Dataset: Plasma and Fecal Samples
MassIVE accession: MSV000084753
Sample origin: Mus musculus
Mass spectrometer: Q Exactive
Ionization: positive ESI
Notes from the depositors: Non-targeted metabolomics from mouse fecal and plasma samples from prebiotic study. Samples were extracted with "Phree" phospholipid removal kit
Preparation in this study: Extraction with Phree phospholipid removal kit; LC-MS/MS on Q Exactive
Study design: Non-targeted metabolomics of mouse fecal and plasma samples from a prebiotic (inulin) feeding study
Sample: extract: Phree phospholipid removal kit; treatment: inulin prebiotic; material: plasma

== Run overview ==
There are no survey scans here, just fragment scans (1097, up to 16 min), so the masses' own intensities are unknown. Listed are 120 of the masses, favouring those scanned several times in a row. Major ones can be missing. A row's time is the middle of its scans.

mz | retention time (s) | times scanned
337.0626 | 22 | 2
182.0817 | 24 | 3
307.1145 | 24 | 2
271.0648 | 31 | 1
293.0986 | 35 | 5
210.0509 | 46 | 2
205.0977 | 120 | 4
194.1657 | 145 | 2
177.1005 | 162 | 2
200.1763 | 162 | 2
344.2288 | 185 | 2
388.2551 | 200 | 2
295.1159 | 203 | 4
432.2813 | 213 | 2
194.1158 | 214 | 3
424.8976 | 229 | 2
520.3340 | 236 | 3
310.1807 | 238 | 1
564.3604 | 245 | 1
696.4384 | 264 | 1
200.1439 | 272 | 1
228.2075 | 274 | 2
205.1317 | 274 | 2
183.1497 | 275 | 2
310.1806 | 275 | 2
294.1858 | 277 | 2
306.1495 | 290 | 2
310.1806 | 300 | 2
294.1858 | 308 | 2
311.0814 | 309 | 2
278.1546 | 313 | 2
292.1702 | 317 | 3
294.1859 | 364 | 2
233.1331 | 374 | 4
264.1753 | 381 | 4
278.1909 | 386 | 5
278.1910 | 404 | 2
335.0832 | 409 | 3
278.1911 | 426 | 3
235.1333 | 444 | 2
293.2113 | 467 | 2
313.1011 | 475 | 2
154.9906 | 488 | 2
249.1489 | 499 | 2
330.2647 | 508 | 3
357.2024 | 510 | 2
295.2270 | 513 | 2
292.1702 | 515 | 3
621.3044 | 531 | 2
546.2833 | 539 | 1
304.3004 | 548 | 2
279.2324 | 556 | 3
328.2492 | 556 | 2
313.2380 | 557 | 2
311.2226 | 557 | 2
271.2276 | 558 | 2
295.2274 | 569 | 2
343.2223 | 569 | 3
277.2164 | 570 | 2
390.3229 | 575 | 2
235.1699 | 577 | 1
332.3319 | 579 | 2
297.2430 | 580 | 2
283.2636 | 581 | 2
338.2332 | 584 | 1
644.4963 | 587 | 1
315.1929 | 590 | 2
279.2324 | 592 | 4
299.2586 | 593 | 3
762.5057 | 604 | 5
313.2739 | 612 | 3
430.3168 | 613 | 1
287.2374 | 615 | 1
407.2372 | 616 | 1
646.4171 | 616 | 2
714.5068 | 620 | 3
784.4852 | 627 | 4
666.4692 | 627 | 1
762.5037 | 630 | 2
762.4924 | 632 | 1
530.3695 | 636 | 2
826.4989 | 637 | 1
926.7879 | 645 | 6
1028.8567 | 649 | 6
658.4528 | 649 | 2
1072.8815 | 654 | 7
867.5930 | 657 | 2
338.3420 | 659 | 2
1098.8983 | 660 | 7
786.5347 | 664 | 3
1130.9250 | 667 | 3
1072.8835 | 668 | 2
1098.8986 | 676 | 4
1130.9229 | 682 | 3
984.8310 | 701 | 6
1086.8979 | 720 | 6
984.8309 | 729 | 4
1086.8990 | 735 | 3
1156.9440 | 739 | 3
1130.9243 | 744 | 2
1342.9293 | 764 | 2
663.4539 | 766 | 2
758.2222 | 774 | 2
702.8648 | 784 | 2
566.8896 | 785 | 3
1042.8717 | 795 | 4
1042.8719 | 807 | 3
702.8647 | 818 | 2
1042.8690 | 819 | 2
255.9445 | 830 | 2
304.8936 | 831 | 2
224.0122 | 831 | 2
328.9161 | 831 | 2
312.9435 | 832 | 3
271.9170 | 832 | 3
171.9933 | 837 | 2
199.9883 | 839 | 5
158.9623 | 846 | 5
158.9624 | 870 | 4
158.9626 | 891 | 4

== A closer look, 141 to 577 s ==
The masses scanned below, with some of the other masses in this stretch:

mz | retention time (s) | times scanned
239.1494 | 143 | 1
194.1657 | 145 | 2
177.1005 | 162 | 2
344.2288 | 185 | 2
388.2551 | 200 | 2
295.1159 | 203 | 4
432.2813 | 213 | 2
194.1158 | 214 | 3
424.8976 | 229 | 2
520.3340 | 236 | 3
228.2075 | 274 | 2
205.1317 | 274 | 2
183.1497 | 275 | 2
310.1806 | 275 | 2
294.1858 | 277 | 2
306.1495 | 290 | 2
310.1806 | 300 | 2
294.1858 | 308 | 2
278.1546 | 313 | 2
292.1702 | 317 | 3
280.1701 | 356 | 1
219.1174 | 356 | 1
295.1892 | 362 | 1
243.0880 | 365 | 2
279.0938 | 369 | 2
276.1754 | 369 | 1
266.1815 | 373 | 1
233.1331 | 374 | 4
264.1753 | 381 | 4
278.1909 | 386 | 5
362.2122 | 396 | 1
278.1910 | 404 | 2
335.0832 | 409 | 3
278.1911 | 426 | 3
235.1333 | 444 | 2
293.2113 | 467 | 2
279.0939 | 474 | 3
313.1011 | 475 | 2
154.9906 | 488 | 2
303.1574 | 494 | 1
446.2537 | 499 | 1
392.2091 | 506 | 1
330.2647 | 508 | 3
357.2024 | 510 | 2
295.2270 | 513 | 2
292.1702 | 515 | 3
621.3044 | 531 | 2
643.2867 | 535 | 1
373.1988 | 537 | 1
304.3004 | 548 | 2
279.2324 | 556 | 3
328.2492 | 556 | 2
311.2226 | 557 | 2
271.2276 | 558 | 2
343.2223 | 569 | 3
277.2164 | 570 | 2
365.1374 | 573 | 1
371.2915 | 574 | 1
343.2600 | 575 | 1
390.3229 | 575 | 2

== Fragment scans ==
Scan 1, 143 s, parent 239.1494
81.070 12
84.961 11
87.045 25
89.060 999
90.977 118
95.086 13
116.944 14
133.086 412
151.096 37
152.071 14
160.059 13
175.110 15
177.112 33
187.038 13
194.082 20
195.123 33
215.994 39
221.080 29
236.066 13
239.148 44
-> Ion formula C10H23O6+; adduct and structure open. Class: Organooxygen compounds. Possibly formed in the source.
Annotated peaks:
  m/z 89.060 C4H9O2+ loss of C6H14O4
  m/z 133.086 C6H13O3+ loss of C4H10O3
  m/z 239.148 C10H23O6+ (precursor)

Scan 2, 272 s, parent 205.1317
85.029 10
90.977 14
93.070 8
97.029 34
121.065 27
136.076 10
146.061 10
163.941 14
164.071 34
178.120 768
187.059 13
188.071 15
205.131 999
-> Ion formula C10H18N2NaO+; adduct and structure open.
Annotated peaks:
  m/z 178.120 C9H17NNaO+ loss of HCN
  m/z 205.131 C10H18N2NaO+ (precursor)

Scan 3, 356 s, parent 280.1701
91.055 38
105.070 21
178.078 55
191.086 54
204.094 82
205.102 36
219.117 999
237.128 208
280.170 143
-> Ion formula C19H22NO+; adduct and structure open.
Annotated peaks:
  m/z 191.086 C15H11+ loss of C4H11NO
  m/z 219.117 C17H15+ loss of C2H7NO
  m/z 237.128 C17H17O+ loss of C2H5N
  m/z 280.170 C19H22NO+ (precursor)

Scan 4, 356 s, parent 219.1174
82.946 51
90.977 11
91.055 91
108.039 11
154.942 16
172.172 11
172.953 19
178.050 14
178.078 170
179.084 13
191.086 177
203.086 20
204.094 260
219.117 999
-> Ion formula C17H15+; adduct and structure open.
Annotated peaks:
  m/z 91.055 C7H7+ loss of C10H8
  m/z 178.078 C14H10+•
  m/z 191.086 C15H11+ loss of C2H4
  m/z 203.086 C16H11+ loss of CH4
  m/z 204.094 C16H12+•
  m/z 219.117 C17H15+ (precursor)

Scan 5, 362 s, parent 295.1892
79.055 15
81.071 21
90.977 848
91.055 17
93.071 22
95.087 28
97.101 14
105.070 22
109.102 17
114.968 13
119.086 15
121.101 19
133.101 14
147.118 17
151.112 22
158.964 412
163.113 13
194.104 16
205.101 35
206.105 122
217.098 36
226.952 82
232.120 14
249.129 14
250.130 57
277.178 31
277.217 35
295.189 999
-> Ion formula probably C20H24NO+. What was isolated is the M+1 isotope of that ion.

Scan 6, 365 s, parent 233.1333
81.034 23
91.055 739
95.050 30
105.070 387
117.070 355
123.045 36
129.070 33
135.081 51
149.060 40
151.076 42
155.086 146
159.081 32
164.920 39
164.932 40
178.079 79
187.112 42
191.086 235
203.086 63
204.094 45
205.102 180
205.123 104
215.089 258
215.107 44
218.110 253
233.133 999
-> Ion formula C18H17+; adduct and structure open.
Annotated peaks:
  m/z 91.055 C7H7+ loss of C11H10
  m/z 105.070 C8H9+ loss of C10H8
  m/z 117.070 C9H9+ loss of C9H8
  m/z 129.070 C10H9+ loss of C8H8
  m/z 155.086 C12H11+ loss of C6H6
  m/z 178.079 C14H10+•
  m/z 191.086 C15H11+ loss of C3H6
  m/z 203.086 C16H11+ loss of C2H6
  m/z 205.102 C16H13+ loss of C2H4
  m/z 218.110 C17H14+•
  m/z 233.133 C18H17+ (precursor)
Chance of each structure for C18H18O [M+H-H2O]+:
  OCCC=C1c2ccccc2CCc2ccccc21 (0.21)
  CC(O)C=C1c2ccccc2CCc2ccccc21 (in silico) (0.08)
  CC1(O)CCC2c3ccccc3C1c1ccccc12 (0.05)
  1'-methylspiro[1,3-dihydroindene-2,2'-3H-indene]-1'-ol, CC1(O)c2ccccc2CC12Cc1ccccc1C2 (0.05)
  not listed (0.61)

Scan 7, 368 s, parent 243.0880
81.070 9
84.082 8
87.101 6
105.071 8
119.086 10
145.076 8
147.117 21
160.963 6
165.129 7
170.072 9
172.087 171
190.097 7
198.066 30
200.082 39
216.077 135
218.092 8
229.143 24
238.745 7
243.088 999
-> Putatively lumichrome (C12H10N4O2, [M+H]+): Cc1cc2nc3[nH]c(=O)[nH]c(=O)c3nc2cc1C No standard was run, so an isomer is possible.
Annotated peaks:
  m/z 145.076 C9H9N2+ loss of C3H2N2O2
  m/z 170.072 C10H8N3+ loss of C2H3NO2
  m/z 172.087 C10H10N3+ loss of C2HNO2
  m/z 198.066 C11H8N3O+ loss of CH3NO
  m/z 200.082 C11H10N3O+ loss of HNCO
  m/z 216.077 C11H10N3O2+ loss of HCN
  m/z 243.088 C12H11N4O2+ (precursor)

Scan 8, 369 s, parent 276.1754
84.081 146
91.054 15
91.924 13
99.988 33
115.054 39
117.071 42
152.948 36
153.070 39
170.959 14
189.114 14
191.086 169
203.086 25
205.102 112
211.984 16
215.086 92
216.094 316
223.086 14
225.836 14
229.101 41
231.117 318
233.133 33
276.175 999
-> Ion formula C20H22N+; adduct and structure open.
Annotated peaks:
  m/z 84.081 C5H10N+ loss of C15H12
  m/z 91.054 C7H7+ loss of C13H15N
  m/z 115.054 C9H7+ loss of C11H15N
  m/z 117.071 C9H9+ loss of C11H13N
  m/z 153.070 C12H9+ loss of C8H13N
  m/z 191.086 C15H11+ loss of C5H11N
  m/z 203.086 C16H11+ loss of C4H11N
  m/z 205.102 C16H13+ loss of C4H9N
  m/z 216.094 C17H12+•
  m/z 231.117 C18H15+ loss of C2H7N
  m/z 233.133 C18H17+ loss of C2H5N
  m/z 276.175 C20H22N+ (precursor)

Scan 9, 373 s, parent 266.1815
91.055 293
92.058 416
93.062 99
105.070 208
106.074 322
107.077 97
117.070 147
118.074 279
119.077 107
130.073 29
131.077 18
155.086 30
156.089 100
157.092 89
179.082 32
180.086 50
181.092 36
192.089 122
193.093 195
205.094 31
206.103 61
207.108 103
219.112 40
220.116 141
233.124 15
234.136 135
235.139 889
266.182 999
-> Ion formula probably C19H22N+. What was isolated is the M+2 isotope of that ion.

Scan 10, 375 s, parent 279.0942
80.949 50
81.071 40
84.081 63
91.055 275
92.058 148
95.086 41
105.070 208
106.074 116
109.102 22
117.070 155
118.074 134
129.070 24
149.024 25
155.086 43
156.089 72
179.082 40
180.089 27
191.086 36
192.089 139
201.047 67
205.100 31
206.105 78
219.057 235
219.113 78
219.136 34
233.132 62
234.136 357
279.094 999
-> Losses from the precursor: C6H6 to 201.047. Low-mass fragments fit 95.086 C7H11+, 91.055 C7H7+, 84.081 C5H10N+, 81.071 C6H9+. Commonly read as 91.055 (benzyl or tropylium), 84.081 (lysine or pipecolate immonium), though other structures fit.

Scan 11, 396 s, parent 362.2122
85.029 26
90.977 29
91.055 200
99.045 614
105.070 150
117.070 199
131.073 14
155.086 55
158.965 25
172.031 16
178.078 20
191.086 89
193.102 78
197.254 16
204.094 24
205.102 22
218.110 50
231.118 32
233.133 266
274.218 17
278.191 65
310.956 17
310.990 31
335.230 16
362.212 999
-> Ion formula C24H28NO2+; adduct and structure open. Class: Dibenzocycloheptenes.
Annotated peaks:
  m/z 85.029 C4H5O2+
  m/z 91.055 C7H7+
  m/z 99.045 C5H7O2+
  m/z 105.070 C8H9+
  m/z 117.070 C9H9+
  m/z 155.086 C12H11+
  m/z 191.086 C15H11+ loss of C9H17NO2
  m/z 193.102 C15H13+ loss of C9H15NO2
  m/z 231.118 C18H15+ loss of C6H13NO2
  m/z 233.133 C18H17+ loss of C6H11NO2
  m/z 278.191 C20H24N+ loss of C4H4O2
  m/z 362.212 C24H28NO2+ (precursor)

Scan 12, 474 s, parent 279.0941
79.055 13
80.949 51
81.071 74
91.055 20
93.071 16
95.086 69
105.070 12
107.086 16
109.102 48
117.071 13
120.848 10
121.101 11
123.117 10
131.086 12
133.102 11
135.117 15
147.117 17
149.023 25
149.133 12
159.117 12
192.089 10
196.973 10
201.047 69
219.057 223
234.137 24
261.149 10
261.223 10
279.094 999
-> Ion formula C18H16OP+; adduct and structure open.

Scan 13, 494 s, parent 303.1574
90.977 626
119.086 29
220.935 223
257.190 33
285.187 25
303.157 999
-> Ion formula probably C16H24NaO4+.

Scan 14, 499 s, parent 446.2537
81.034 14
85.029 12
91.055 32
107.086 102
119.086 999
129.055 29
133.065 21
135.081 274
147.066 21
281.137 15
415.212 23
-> Ion C25H36NO6+, likely [M+NH4]+ of C25H32O6; structure open.
Annotated peaks:
  m/z 107.086 C8H11+
  m/z 119.086 C9H11+
  m/z 135.081 C9H11O+
Chance of each structure for C25H32O6 [M+NH4]+:
  Cc1ccc(C2OC(C(O)CO)C3OC(c4ccc(C)c(C)c4)OC(C)C3O2)cc1C (0.13)
  Cc1ccc(C2OC3COC(c4ccc(C(C)C)cc4)OC3C(C(O)CO)O2)cc1C (0.09)
  Cc1ccc(C2OCC3OC(c4ccc(C(C)C)cc4)OC(C(O)CO)C3O2)cc1C (0.05)
  not listed (0.73)

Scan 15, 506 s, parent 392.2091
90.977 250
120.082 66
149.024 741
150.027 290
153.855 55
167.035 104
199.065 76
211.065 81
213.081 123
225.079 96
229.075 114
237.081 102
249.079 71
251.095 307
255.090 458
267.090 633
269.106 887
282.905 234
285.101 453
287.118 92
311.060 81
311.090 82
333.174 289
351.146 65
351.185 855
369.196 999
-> Ion formula probably C22H26N5O2+. This spectrum alone may not be enough to confirm it.

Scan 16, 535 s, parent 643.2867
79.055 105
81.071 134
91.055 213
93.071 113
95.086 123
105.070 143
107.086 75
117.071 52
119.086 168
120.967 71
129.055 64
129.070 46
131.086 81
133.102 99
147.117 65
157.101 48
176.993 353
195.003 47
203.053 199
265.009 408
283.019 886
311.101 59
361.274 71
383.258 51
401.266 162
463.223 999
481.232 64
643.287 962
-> Lipid LPI 20:4 (C29H49O12P, [M+Na]+); chains and positions are not fixed.
Annotated peaks:
  m/z 79.055 C6H7+
  m/z 81.071 C6H9+
  m/z 91.055 C7H7+
  m/z 93.071 C7H9+
  m/z 95.086 C7H11+
  m/z 105.070 C8H9+
  m/z 107.086 C8H11+
  m/z 117.071 C9H9+
  m/z 119.086 C9H11+
  m/z 129.055 C6H9O3+
  m/z 129.070 C10H9+
  m/z 131.086 C10H11+
  m/z 133.102 C10H13+
  m/z 147.117 C11H15+
  m/z 176.993 C3H7NaO5P+
  m/z 195.003 C3H9NaO6P+
  m/z 203.053 C6H12NaO6+
  m/z 265.009 C6H11NaO8P+
  m/z 283.019 C6H13NaO9P+
  m/z 361.274 C23H37O3+
  m/z 463.223 C23H37NaO6P+ loss of C6H12O6
  m/z 643.287 C29H49NaO12P+ (precursor)

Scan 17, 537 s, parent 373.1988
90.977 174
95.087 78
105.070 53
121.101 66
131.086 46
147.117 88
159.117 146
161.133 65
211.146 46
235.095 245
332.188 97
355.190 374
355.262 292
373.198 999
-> Ion C20H30NaO5+, likely [M+Na]+ of C20H30O5; structure open.
Annotated peaks:
  m/z 95.087 C7H11+
  m/z 105.070 C8H9+
  m/z 121.101 C9H13+
  m/z 131.086 C10H11+
  m/z 147.117 C11H15+
  m/z 159.117 C12H15+
  m/z 161.133 C12H17+
  m/z 235.095 C11H16NaO4+ loss of C9H14O
  m/z 355.190 C20H28NaO4+ loss of H2O
  m/z 373.198 C20H30NaO5+ (precursor)

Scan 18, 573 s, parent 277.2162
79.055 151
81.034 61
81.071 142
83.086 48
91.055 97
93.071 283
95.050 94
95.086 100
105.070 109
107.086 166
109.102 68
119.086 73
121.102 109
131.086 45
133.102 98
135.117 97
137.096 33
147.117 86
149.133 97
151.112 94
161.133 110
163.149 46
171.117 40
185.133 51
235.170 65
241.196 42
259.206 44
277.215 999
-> [M+H]+ of C18H28O2. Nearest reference: FA 18:4; the fit is partial.
Annotated peaks:
  m/z 79.055 C6H7+ loss of C12H22O2
  m/z 81.034 C5H5O+ loss of C13H24O
  m/z 81.071 C6H9+ loss of C12H20O2
  m/z 83.086 C6H11+ loss of C12H18O2
  m/z 91.055 C7H7+ loss of C11H22O2
  m/z 93.071 C7H9+ loss of C11H20O2
  m/z 95.050 C6H7O+ loss of C12H22O
  m/z 95.086 C7H11+ loss of C11H18O2
  m/z 105.070 C8H9+ loss of C10H20O2
  m/z 107.086 C8H11+ loss of C10H18O2
  m/z 109.102 C8H13+ loss of C10H16O2
  m/z 119.086 C9H11+ loss of C9H18O2
  m/z 121.102 C9H13+ loss of C9H16O2
  m/z 131.086 C10H11+ loss of C8H18O2
  m/z 133.102 C10H13+ loss of C8H16O2
  m/z 135.117 C10H15+ loss of C8H14O2
  m/z 137.096 C9H13O+ loss of C9H16O
  m/z 147.117 C11H15+ loss of C7H14O2
  m/z 149.133 C11H17+ loss of C7H12O2
  m/z 151.112 C10H15O+ loss of C8H14O
  m/z 161.133 C12H17+ loss of C6H12O2
  m/z 163.149 C12H19+ loss of C6H10O2
  m/z 259.206 C18H27O+ loss of H2O
  m/z 277.215 C18H29O2+ (precursor)

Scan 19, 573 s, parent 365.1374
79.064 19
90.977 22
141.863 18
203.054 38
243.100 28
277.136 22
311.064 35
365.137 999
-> Ion formula probably C20H22NaO5+. This scan alone may not settle the call.

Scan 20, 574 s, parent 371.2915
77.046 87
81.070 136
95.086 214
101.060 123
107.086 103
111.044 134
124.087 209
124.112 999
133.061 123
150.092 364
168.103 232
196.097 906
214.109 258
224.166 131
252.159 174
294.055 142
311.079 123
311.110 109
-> Likely 4-amino-2-(hexadecanoylamino)-4-oxobutanoic acid, CCCCCCCCCCCCCCCC(=O)NC(CC(N)=O)C(=O)O or a close isomer (C20H38N2O4, [M+H]+). This scan alone may not settle the call.
Annotated peaks:
  m/z 81.070 C6H9+
  m/z 95.086 C7H11+
  m/z 101.060 C5H9O2+
  m/z 107.086 C8H11+
  m/z 111.044 C6H7O2+
  m/z 124.112 C8H14N+
  m/z 133.061 C4H9N2O3+
  m/z 150.092 C9H12NO+
  m/z 168.103 C9H14NO2+
  m/z 196.097 C10H14NO3+
  m/z 214.109 C10H16NO4+ loss of C10H23N
  m/z 224.166 C13H22NO2+ loss of C7H17NO2
Chance of each structure for C20H38N2O4 [M+H]+:
  4-amino-2-(hexadecanoylamino)-4-oxobutanoic acid, CCCCCCCCCCCCCCCC(=O)NC(CC(N)=O)C(=O)O (0.45)
  not listed (0.55)

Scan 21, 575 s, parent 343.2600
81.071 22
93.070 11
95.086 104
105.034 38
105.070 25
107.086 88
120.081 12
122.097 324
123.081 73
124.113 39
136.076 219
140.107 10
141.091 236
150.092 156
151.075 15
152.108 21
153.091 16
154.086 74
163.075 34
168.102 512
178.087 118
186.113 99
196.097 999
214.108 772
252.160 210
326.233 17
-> Ion C18H35N2O4+, likely [M+NH4]+ of C18H31NO4; structure open.
Annotated peaks:
  m/z 95.086 C7H11+
  m/z 107.086 C8H11+
  m/z 122.097 C8H12N+
  m/z 123.081 C8H11O+
  m/z 136.076 C8H10NO+
  m/z 141.091 C8H13O2+
  m/z 150.092 C9H12NO+
  m/z 154.086 C8H12NO2+ loss of C10H23NO2
  m/z 168.102 C9H14NO2+ loss of C9H21NO2
  m/z 178.087 C10H12NO2+
  m/z 186.113 C9H16NO3+ loss of C9H19NO
  m/z 214.108 C10H16NO4+ loss of C8H19N

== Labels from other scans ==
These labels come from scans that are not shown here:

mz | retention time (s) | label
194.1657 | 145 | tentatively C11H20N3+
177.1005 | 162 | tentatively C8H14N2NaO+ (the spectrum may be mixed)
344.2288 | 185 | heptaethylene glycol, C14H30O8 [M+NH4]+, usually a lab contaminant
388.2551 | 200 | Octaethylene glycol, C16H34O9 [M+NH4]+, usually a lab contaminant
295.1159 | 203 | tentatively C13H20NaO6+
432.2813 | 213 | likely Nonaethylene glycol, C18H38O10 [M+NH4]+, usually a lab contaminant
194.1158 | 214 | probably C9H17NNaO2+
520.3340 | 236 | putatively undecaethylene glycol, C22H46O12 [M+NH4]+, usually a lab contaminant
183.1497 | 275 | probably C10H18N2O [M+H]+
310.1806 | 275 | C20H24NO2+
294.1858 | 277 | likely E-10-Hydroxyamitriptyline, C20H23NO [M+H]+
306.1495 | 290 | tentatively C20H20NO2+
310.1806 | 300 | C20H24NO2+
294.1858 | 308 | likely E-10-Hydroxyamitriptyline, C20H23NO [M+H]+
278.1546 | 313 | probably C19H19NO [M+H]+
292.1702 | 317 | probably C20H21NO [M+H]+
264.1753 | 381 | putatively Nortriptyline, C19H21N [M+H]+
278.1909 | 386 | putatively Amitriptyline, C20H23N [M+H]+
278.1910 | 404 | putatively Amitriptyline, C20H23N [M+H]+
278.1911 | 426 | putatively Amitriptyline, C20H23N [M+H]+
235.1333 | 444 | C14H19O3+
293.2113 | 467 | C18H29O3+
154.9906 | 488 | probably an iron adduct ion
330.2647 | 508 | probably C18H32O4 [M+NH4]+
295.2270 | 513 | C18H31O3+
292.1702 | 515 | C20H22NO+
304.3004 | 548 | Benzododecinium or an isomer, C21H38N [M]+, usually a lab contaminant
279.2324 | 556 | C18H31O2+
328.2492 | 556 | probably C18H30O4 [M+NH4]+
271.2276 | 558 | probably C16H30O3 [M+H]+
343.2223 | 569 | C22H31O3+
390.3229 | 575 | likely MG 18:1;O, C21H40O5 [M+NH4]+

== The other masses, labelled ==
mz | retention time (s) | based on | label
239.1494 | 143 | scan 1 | C10H23O6+
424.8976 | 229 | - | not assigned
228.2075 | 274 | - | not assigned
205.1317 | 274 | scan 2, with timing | probably [M+Na]+ of the molecule that gives 183.1497 (C10H18N2O)
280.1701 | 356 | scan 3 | C19H22NO+
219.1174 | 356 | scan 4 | C17H15+
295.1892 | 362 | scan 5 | perhaps an isotope peak of C20H24NO+
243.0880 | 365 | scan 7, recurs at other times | putatively lumichrome, C12H10N4O2 [M+H]+ (perhaps background, or a peak's tail)
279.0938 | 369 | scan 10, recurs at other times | not assigned (perhaps background, or a peak's tail)
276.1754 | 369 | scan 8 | C20H22N+
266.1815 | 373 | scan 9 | perhaps an isotope peak of C19H22N+
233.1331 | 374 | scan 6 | C18H17+
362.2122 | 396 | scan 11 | C24H28NO2+
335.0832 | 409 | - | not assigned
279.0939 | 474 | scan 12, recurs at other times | probably C18H16OP+ (perhaps background, or a peak's tail)
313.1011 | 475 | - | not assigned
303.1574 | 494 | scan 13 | tentatively C16H24NaO4+
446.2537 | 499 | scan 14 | probably C25H32O6 [M+NH4]+
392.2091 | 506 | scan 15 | tentatively C22H26N5O2+
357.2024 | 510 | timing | probably [M+2Na-H]+ of the molecule that gives 330.2647 (C18H32O4)
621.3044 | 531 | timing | probably [M+H]+ of the molecule that gives 643.2867 (LPI 20:4)
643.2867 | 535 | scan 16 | LPI 20:4, C29H49O12P [M+Na]+
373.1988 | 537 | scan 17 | probably C20H30O5 [M+Na]+
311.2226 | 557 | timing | probably [M+H]+ of the molecule that gives 328.2492 (C18H30O4)
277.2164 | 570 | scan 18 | tentatively FA 18:4 or an isomer, C18H28O2 [M+H]+
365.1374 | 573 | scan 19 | tentatively C20H22NaO5+
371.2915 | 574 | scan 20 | likely 4-amino-2-(hexadecanoylamino)-4-oxobutanoic acid or an isomer, C20H38N2O4 [M+H]+
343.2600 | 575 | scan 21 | probably C18H31NO4 [M+NH4]+

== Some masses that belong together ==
- At 275 s, 2 masses probably come from one molecule, C10H18N2O: 183.1497 [M+H]+ and 205.1317 [M+Na]+.
- At 508 s, 2 masses probably come from one molecule, C18H32O4: 330.2647 [M+NH4]+ and 357.2024 [M+2Na-H]+.
- At 535 s, 2 masses probably come from one molecule, LPI 20:4 (C29H49O12P): 643.2867 [M+Na]+ and 621.3044 [M+H]+.
- At 556 s, 2 masses probably come from one molecule, C18H30O4: 328.2492 [M+NH4]+ and 311.2226 [M+H]+.